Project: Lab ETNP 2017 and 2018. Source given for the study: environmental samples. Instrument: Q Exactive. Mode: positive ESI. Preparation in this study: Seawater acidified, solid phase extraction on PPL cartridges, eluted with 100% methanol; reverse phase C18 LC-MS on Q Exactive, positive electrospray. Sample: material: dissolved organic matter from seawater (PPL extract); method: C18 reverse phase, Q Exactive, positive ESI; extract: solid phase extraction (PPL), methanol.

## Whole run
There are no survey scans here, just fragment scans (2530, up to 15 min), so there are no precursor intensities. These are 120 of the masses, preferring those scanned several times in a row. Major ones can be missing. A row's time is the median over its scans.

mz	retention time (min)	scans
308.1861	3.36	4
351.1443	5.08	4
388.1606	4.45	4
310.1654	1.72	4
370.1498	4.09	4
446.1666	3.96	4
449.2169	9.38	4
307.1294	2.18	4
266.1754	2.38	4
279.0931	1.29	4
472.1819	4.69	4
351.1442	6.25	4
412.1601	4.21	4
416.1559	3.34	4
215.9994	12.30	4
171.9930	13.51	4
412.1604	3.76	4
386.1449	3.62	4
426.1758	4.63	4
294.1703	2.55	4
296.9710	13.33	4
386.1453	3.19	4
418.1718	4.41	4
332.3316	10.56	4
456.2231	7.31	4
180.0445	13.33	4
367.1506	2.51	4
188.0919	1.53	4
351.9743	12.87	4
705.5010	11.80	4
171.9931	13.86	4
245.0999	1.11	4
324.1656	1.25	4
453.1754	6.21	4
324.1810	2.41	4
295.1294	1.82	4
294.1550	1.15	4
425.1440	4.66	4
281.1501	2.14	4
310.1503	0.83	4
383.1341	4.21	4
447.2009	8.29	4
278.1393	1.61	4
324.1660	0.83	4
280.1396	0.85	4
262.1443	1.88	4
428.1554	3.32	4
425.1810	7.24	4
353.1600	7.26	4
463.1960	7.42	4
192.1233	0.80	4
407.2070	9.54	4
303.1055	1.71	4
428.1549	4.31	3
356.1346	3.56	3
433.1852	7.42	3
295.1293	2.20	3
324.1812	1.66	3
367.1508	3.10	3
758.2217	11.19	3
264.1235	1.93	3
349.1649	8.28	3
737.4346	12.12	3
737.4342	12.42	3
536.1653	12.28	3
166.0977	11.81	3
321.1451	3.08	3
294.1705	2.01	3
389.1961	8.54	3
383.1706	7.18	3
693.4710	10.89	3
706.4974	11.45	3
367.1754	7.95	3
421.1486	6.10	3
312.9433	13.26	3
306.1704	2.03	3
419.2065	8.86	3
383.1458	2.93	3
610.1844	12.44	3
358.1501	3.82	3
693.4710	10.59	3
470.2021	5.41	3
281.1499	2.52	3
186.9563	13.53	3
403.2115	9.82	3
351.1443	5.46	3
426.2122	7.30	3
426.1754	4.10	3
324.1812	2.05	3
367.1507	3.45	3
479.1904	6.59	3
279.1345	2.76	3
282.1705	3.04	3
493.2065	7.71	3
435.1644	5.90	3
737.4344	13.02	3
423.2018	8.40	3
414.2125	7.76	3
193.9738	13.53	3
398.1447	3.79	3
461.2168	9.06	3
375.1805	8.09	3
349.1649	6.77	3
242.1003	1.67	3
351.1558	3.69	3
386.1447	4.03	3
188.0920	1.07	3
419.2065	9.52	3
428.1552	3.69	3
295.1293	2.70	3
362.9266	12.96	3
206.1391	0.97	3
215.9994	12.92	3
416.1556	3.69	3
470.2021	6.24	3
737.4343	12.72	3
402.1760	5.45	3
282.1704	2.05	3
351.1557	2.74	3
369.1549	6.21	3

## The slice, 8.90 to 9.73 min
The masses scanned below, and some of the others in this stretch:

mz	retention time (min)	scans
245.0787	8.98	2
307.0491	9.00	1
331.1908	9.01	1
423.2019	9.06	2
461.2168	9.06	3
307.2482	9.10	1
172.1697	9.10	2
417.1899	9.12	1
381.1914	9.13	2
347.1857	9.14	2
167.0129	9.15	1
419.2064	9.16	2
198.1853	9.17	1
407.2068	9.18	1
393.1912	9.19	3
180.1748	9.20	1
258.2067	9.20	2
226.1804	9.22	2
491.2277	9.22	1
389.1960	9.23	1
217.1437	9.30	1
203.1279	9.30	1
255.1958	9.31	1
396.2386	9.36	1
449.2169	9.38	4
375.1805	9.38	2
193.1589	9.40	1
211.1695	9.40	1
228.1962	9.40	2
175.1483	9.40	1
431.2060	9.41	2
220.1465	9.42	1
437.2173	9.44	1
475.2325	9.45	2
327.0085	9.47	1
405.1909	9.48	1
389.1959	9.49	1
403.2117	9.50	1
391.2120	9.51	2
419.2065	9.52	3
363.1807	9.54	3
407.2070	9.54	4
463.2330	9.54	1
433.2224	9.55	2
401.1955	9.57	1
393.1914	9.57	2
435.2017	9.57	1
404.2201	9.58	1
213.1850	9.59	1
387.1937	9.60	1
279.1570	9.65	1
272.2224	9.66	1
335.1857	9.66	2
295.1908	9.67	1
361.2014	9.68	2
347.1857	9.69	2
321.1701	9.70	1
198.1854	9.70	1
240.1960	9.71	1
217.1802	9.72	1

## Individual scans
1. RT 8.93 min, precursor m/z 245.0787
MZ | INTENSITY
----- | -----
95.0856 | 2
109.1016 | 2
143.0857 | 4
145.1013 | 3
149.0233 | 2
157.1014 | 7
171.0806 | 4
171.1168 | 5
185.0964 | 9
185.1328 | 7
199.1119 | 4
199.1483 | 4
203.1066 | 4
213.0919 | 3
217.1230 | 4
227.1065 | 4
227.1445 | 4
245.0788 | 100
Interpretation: Best ion formula, uncertain: C12H14NaO4+.

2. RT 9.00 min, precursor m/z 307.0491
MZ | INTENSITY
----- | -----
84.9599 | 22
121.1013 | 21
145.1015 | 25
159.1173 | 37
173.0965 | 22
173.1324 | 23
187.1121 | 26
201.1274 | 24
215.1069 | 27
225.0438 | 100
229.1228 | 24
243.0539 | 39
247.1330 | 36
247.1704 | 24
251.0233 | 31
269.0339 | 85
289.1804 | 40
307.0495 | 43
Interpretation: Likely metal adduct ion. A better scan would help confirm this. Confidence 0.86.

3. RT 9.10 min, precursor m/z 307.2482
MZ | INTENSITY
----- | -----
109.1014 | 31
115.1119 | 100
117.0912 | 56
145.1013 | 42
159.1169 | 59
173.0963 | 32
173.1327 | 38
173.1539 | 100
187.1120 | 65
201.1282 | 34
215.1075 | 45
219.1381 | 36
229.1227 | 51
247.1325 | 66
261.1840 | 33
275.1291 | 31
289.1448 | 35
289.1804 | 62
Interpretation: Ion C16H35O5+, likely [M+H]+ of C16H34O5; structure open. Much of the strong signal is not assigned to this ion.

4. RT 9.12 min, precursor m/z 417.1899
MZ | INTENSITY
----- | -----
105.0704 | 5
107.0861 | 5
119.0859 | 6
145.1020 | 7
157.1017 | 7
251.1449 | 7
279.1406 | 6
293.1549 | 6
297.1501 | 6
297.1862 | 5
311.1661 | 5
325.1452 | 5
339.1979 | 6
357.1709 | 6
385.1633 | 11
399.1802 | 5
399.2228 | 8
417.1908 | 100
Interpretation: Best ion formula, uncertain: C21H30NaO7+. This ion alone may not settle the call. Confidence 0.74.
Assigned peaks:
105.0704: C8H9+
107.0861: C8H11+
119.0859: C9H11+
145.1020: C11H13+
157.1017: C12H13+
293.1549: C20H21O2+
297.1862: C20H25O2+
357.1709: C21H25O5+
385.1633: C20H26NaO6+
417.1908: C21H30NaO7+ precursor

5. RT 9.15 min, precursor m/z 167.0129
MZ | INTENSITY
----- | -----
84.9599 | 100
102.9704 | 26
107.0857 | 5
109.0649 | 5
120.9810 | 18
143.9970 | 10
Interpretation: Likely inorganic or metal-containing ion. Confidence 0.80.

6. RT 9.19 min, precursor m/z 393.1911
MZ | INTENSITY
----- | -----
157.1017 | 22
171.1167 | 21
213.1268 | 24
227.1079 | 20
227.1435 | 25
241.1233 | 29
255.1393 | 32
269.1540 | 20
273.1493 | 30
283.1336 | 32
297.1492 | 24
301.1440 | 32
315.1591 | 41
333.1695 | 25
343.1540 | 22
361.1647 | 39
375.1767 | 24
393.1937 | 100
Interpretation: Ion C21H29O7+, likely [M+H]+ of C21H28O7; structure open. Confidence 0.85.
Assigned peaks:
157.1017: C12H13+
171.1167: C13H15+
213.1268: C15H17O+
227.1079: C15H15O2+
227.1435: C16H19O+
241.1233: C16H17O2+
255.1393: C17H19O2+
269.1540: C18H21O2+
273.1493: C17H21O3+
283.1336: C18H19O3+
297.1492: C19H21O3+
301.1440: C18H21O4+
315.1591: C19H23O4+
333.1695: C19H25O5+
343.1540: C20H23O5+
361.1647: C20H25O6+
393.1937: C21H29O7+ precursor

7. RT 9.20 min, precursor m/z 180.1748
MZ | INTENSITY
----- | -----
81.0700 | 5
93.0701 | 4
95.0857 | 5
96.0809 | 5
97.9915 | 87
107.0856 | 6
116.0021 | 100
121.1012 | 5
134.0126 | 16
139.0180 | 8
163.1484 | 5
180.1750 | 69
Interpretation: Composition C12H22N+; not identified further. A better scan would help confirm this. Much of the strong signal is not assigned to this ion.

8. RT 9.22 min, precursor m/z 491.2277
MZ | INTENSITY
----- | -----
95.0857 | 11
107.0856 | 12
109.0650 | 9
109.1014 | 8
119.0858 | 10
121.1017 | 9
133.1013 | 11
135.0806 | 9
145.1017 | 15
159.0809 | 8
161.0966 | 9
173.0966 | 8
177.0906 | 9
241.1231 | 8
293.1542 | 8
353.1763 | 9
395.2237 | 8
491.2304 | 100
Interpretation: Best ion formula, uncertain: C26H35O9+. Confidence 0.59.
Assigned peaks:
95.0857: C7H11+
107.0856: C8H11+
109.0650: C7H9O+
109.1014: C8H13+
119.0858: C9H11+
121.1017: C9H13+
133.1013: C10H13+
135.0806: C9H11O+
145.1017: C11H13+
159.0809: C11H11O+
161.0966: C11H13O+
173.0966: C12H13O+
177.0906: C11H13O2+
241.1231: C16H17O2+
293.1542: C20H21O2+
353.1763: C22H25O4+
491.2304: C26H35O9+ precursor

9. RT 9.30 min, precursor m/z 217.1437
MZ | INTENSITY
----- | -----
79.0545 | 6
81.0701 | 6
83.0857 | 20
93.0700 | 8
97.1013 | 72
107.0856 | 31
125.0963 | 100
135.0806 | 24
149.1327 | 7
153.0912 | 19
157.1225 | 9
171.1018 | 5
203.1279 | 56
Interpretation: Likely Dimethyl azelate, COC(=O)CCCCCCCC(=O)OC (C11H20O4, [M+H]+). Confidence 0.71.
Assigned peaks:
79.0545: C6H7+
81.0701: C6H9+
83.0857: C6H11+
93.0700: C7H9+
97.1013: C7H13+
107.0856: C8H11+
125.0963: C8H13O+
135.0806: C9H11O+
153.0912: C9H13O2+
157.1225: C9H17O2+ (*CCCCCCCC(=O)OC)
171.1018: C9H15O3+
203.1279: C10H19O4+
Chance of each structure for C11H20O4 [M+H]+:
Dimethyl azelate, COC(=O)CCCCCCCC(=O)OC, p=71%
10-Methoxy-10-oxodecanoic acid, COC(=O)CCCCCCCCC(=O)O, p=4%
something else, p=25%

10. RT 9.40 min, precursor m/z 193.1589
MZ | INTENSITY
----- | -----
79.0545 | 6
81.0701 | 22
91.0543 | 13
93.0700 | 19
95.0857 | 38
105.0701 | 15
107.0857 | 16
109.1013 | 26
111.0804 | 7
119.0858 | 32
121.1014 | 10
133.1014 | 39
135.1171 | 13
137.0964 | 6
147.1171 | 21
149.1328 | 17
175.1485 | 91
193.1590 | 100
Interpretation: Level 3: related to the [M+H]+ ion of b-Caryophyllene oxide, C=C1CCC2OC2(C)CCC2C1CC2(C)C, with -C2H4 (-28.0313 Da). Ion C13H21O+, neutral C13H20O. Treat the relationship as a lead only.
Assigned peaks:
79.0545: C6H7+
81.0701: C6H9+
91.0543: C7H7+
93.0700: C7H9+
95.0857: C7H11+
105.0701: C8H9+
107.0857: C8H11+
109.1013: C8H13+
111.0804: C7H11O+
119.0858: C9H11+
121.1014: C9H13+
133.1014: C10H13+
135.1171: C10H15+
137.0964: C9H13O+
147.1171: C11H15+
149.1328: C11H17+
175.1485: C13H19+
193.1590: C13H21O+ precursor

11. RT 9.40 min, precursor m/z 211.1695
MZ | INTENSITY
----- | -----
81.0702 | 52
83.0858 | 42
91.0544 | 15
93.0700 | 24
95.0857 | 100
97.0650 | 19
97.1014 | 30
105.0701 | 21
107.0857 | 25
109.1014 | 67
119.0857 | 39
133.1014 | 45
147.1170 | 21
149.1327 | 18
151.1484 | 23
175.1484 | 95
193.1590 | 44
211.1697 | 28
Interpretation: Likely the lipid FA 13:1;O (C13H24O3, [M+H-H2O]+). Confidence 0.72.
Assigned peaks:
81.0702: C6H9+
83.0858: C6H11+
91.0544: C7H7+
93.0700: C7H9+
95.0857: C7H11+
97.0650: C6H9O+
97.1014: C7H13+
105.0701: C8H9+
107.0857: C8H11+
109.1014: C8H13+
133.1014: C10H13+
147.1170: C11H15+
149.1327: C11H17+
151.1484: C11H19+
175.1484: C13H19+
193.1590: C13H21O+
211.1697: C13H23O2+ precursor

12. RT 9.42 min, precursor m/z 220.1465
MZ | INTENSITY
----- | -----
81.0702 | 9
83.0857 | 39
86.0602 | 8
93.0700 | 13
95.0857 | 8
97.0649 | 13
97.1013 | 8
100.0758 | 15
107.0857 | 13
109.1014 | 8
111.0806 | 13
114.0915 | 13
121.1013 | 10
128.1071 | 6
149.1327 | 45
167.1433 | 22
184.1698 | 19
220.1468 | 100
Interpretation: Best ion formula, uncertain: C11H23ClNO+. Confidence 0.78.
Assigned peaks:
81.0702: C6H9+
83.0857: C6H11+
86.0602: C4H8NO+
93.0700: C7H9+
95.0857: C7H11+
97.0649: C6H9O+
97.1013: C7H13+
100.0758: C5H10NO+
107.0857: C8H11+
109.1014: C8H13+
111.0806: C7H11O+
114.0915: C6H12NO+
128.1071: C7H14NO+
184.1698: C11H22NO+
220.1468: C11H23ClNO+ precursor

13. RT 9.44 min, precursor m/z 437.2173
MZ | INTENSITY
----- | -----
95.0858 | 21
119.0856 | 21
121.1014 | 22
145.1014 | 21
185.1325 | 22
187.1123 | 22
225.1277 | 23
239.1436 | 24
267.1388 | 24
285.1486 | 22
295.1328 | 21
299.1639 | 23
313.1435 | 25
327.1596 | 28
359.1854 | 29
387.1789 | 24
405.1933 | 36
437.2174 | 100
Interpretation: Ion C23H33O8+, likely [M+H]+ of C23H32O8; structure open. Confidence 0.86.
Assigned peaks:
95.0858: C7H11+
119.0856: C9H11+
121.1014: C9H13+
145.1014: C11H13+
185.1325: C14H17+
187.1123: C13H15O+
225.1277: C16H17O+
239.1436: C17H19O+
285.1486: C18H21O3+
299.1639: C19H23O3+
327.1596: C20H23O4+
359.1854: C21H27O5+
437.2174: C23H33O8+ precursor

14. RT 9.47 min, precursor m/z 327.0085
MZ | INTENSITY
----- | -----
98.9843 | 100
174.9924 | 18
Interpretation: Best ion formula, uncertain: C9H19Cl3O4P+. Confidence 0.80.
Chance of each structure for C9H18Cl3O4P [M+H]+:
Tris(2-chloropropyl) phosphate, CC(Cl)COP(=O)(OCC(C)Cl)OCC(C)Cl, p=37%
Tris(1-chloro-2-propyl)phosphate, CC(CCl)OP(=O)(OC(C)CCl)OC(C)CCl, p=17%
bis(1-chloropropan-2-yl) 2-chloropropyl phosphate, CC(Cl)COP(=O)(OC(C)CCl)OC(C)CCl, p=6%
1-chloropropan-2-yl bis(2-chloropropyl) phosphate, CC(Cl)COP(=O)(OCC(C)Cl)OC(C)CCl, p=4%
Tris(3-chloropropyl) phosphate, O=P(OCCCCl)(OCCCCl)OCCCCl, p=4%
something else, p=32%

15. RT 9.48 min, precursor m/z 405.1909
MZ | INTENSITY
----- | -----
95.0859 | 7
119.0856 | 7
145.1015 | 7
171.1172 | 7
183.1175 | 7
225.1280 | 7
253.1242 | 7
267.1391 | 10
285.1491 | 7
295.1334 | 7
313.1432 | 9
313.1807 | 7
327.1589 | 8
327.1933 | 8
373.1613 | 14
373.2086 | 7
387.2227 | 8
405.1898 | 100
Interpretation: Composition C22H29O7+; not identified further. Confidence 0.99.
Assigned peaks:
95.0859: C7H11+
119.0856: C9H11+
145.1015: C11H13+
171.1172: C13H15+
183.1175: C14H15+
225.1280: C16H17O+
267.1391: C18H19O2+
285.1491: C18H21O3+
295.1334: C19H19O3+
313.1432: C19H21O4+
313.1807: C20H25O3+
327.1589: C20H23O4+
405.1898: C22H29O7+ precursor

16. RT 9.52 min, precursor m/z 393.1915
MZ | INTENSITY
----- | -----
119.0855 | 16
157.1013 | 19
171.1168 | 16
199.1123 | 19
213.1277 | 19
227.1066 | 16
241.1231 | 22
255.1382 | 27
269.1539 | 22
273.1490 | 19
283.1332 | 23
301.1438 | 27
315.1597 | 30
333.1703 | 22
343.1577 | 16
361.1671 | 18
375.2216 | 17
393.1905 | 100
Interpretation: Ion C21H29O7+, likely [M+H]+ of C21H28O7; structure open. Confidence 0.82.
Assigned peaks:
119.0855: C9H11+
157.1013: C12H13+
171.1168: C13H15+
199.1123: C14H15O+
213.1277: C15H17O+
227.1066: C15H15O2+
241.1231: C16H17O2+
255.1382: C17H19O2+
269.1539: C18H21O2+
273.1490: C17H21O3+
283.1332: C18H19O3+
301.1438: C18H21O4+
315.1597: C19H23O4+
333.1703: C19H25O5+
393.1905: C21H29O7+ precursor

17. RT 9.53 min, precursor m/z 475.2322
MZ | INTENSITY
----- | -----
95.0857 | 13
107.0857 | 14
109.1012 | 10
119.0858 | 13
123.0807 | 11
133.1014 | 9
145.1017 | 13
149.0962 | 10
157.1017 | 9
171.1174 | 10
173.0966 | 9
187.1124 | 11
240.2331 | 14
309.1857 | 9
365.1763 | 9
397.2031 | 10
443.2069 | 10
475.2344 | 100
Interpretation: Best ion formula, uncertain: C26H35O8+. Confidence 0.59.
Assigned peaks:
95.0857: C7H11+
107.0857: C8H11+
109.1012: C8H13+
119.0858: C9H11+
123.0807: C8H11O+
133.1014: C10H13+
145.1017: C11H13+
149.0962: C10H13O+
157.1017: C12H13+
171.1174: C13H15+
173.0966: C12H13O+
187.1124: C13H15O+
309.1857: C21H25O2+
365.1763: C23H25O4+
443.2069: C25H31O7+
475.2344: C26H35O8+ precursor

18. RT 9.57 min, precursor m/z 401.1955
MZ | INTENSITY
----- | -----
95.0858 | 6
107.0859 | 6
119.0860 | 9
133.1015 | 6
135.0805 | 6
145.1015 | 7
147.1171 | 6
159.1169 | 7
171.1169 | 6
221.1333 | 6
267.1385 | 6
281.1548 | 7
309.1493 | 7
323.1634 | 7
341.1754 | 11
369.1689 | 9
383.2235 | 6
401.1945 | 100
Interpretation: Composition C23H29O6+; not identified further. A better scan would help confirm this. Confidence 0.91.
Assigned peaks:
95.0858: C7H11+
107.0859: C8H11+
119.0860: C9H11+
133.1015: C10H13+
135.0805: C9H11O+
145.1015: C11H13+
147.1171: C11H15+
159.1169: C12H15+
171.1169: C13H15+
221.1333: C17H17+
267.1385: C18H19O2+
281.1548: C19H21O2+
309.1493: C20H21O3+
341.1754: C21H25O4+
401.1945: C23H29O6+ precursor

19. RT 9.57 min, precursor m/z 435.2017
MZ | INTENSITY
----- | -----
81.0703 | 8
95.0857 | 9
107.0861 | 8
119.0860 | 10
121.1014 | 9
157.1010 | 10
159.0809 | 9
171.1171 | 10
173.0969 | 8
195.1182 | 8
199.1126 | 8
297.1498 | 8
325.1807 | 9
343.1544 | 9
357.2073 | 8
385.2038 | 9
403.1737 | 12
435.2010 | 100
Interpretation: Ion C23H31O8+, likely [M+H]+ of C23H30O8; structure open. Confidence 0.71.
Assigned peaks:
81.0703: C6H9+
95.0857: C7H11+
107.0861: C8H11+
119.0860: C9H11+
121.1014: C9H13+
157.1010: C12H13+
159.0809: C11H11O+
171.1171: C13H15+
173.0969: C12H13O+
199.1126: C14H15O+
297.1498: C19H21O3+
325.1807: C21H25O3+
343.1544: C20H23O5+
357.2073: C22H29O4+
435.2010: C23H31O8+ precursor

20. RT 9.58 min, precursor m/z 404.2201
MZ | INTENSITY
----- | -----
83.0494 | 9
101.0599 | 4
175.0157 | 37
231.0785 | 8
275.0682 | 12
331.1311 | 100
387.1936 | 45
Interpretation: Likely metal adduct ion. Confidence 0.57.

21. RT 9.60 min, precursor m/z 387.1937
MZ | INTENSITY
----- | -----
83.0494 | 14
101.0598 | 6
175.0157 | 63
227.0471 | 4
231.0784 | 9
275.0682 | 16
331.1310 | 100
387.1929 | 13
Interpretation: Losses from the precursor: C4H8 to 331.1310. Formula candidates: C19H32O6P+, score 0.58. Under C19H32O6P+: fragments: 331.1310 C15H24O6P+, 275.0682 C11H16O6P+, 231.0784 C10H16O4P+, 227.0471 C10H12O4P+, 175.0157 C6H8O4P+, 101.0598 C5H9O2+, 83.0494 C5H7O+.

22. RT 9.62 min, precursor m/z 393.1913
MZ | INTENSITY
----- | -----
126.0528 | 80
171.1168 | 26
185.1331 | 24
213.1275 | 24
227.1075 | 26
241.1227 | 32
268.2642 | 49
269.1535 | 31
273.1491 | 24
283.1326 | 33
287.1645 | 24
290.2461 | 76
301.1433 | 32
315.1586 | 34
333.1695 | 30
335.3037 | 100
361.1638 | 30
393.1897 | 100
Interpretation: Best ion formula, uncertain: C21H29O7+. A better scan would help confirm this. Confidence 0.81.
Assigned peaks:
171.1168: C13H15+
185.1331: C14H17+
213.1275: C15H17O+
227.1075: C15H15O2+
241.1227: C16H17O2+
269.1535: C18H21O2+
273.1491: C17H21O3+
283.1326: C18H19O3+
287.1645: C18H23O3+
301.1433: C18H21O4+
333.1695: C19H25O5+
393.1897: C21H29O7+ precursor

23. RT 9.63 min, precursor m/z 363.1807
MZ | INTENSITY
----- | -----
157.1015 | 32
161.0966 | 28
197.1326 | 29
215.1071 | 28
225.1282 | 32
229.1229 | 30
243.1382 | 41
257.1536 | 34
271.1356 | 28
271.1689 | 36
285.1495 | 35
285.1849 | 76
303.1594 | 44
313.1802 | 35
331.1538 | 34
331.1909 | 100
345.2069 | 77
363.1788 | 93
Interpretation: Ion C20H27O6+, likely [M+H]+ of C20H26O6; structure open. Confidence 0.82.
Assigned peaks:
157.1015: C12H13+
161.0966: C11H13O+
197.1326: C15H17+
215.1071: C14H15O2+
225.1282: C16H17O+
229.1229: C15H17O2+
243.1382: C16H19O2+
257.1536: C17H21O2+
271.1689: C18H23O2+
285.1495: C18H21O3+
285.1849: C19H25O2+
303.1594: C18H23O4+
331.1538: C19H23O5+
363.1788: C20H27O6+ precursor

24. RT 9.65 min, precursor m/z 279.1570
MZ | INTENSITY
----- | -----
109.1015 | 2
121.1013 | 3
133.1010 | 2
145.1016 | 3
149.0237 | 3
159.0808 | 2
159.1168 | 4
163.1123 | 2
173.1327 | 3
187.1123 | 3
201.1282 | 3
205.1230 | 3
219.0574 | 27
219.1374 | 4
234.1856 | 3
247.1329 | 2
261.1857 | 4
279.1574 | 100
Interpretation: Composition C14H24NaO4+; not identified further. This ion alone may not settle the call.

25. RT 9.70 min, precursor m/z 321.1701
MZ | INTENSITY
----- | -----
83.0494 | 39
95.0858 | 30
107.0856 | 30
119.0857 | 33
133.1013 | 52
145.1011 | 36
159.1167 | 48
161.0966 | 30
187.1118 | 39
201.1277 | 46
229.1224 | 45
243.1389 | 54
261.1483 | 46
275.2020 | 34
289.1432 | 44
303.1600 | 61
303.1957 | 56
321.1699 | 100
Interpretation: Ion C18H25O5+, likely [M+H]+ of C18H24O5; structure open. Confidence 0.86.
Assigned peaks:
83.0494: C5H7O+
95.0858: C7H11+
107.0856: C8H11+
119.0857: C9H11+
133.1013: C10H13+
145.1011: C11H13+
159.1167: C12H15+
161.0966: C11H13O+
187.1118: C13H15O+
201.1277: C14H17O+
229.1224: C15H17O2+
243.1389: C16H19O2+
261.1483: C16H21O3+
289.1432: C17H21O4+
303.1600: C18H23O4+
321.1699: C18H25O5+ precursor

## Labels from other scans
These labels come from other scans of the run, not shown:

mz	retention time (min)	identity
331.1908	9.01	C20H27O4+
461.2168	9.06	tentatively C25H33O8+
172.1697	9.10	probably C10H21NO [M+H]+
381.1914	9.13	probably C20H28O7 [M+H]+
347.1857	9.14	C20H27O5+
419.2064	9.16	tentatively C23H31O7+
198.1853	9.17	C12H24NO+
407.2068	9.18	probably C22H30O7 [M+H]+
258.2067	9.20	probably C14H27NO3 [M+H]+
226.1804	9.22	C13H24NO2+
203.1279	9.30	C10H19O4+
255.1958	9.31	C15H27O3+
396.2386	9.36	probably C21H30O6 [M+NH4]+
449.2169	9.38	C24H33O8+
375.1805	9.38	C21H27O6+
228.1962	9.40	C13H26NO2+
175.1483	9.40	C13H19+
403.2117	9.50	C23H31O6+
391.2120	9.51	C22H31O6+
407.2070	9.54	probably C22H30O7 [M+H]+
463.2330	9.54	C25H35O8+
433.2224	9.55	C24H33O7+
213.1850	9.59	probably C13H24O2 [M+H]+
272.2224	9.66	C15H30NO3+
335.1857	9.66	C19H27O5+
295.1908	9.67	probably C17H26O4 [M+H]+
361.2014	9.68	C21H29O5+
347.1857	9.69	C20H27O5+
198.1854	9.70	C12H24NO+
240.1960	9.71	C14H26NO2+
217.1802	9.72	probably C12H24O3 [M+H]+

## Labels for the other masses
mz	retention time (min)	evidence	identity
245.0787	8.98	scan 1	tentatively C12H14NaO4+
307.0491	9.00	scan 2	probably a metal adduct ion
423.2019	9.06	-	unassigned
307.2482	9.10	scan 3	probably C16H34O5 [M+H]+ (the spectrum may be mixed)
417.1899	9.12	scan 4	tentatively C21H30NaO7+
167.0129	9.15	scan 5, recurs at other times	probably an inorganic or metal-containing ion (perhaps background, or a peak's tail)
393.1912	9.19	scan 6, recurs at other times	probably C21H28O7 [M+H]+ (perhaps background, or a peak's tail)
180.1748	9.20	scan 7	probably C12H22N+ (the spectrum may be mixed)
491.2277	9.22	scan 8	tentatively C26H35O9+
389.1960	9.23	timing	probably [M+H-H2O]+ of the molecule that gives 407.2068 (C22H30O7)
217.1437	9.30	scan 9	likely Dimethyl azelate, C11H20O4 [M+H]+
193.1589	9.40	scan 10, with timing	probably [M+H-2H2O]+ of the molecule that gives 211.1695 (likely FA 13:1;O)
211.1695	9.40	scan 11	likely FA 13:1;O, C13H24O3 [M+H-H2O]+
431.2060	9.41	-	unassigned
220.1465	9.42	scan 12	tentatively C11H23ClNO+
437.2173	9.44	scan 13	probably C23H32O8 [M+H]+
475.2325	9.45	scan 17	tentatively C26H35O8+
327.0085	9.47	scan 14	tentatively C9H19Cl3O4P+
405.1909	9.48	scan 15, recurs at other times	C22H29O7+ (perhaps background, or a peak's tail)
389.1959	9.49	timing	probably [M+H-H2O]+ of the molecule that gives 407.2070 (C22H30O7)
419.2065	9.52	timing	probably [M+H-H2O]+ of the molecule that gives 437.2173 (C23H32O8)
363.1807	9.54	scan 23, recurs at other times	probably C20H26O6 [M+H]+ (perhaps background, or a peak's tail)
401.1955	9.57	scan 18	probably C23H29O6+
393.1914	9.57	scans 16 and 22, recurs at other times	probably C21H28O7 [M+H]+ (perhaps background, or a peak's tail)
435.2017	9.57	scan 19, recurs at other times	probably C23H30O8 [M+H]+ (perhaps background, or a peak's tail)
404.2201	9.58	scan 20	probably a metal adduct ion
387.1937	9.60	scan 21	unassigned
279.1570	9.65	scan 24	probably C14H24NaO4+
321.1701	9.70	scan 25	probably C18H24O5 [M+H]+

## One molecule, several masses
- At 9.18 min, 2 masses probably come from one molecule, C22H30O7: 407.2068 [M+H]+ and 389.1960 [M+H-H2O]+.
- At 9.40 min, 2 masses probably come from one molecule, likely FA 13:1;O (C13H24O3): 211.1695 [M+H-H2O]+ and 193.1589 [M+H-2H2O]+.
- At 9.44 min, 2 masses probably come from one molecule, C23H32O8: 437.2173 [M+H]+ and 419.2065 [M+H-H2O]+.
- At 9.54 min, 2 masses probably come from one molecule, C22H30O7: 407.2070 [M+H]+ and 389.1959 [M+H-H2O]+.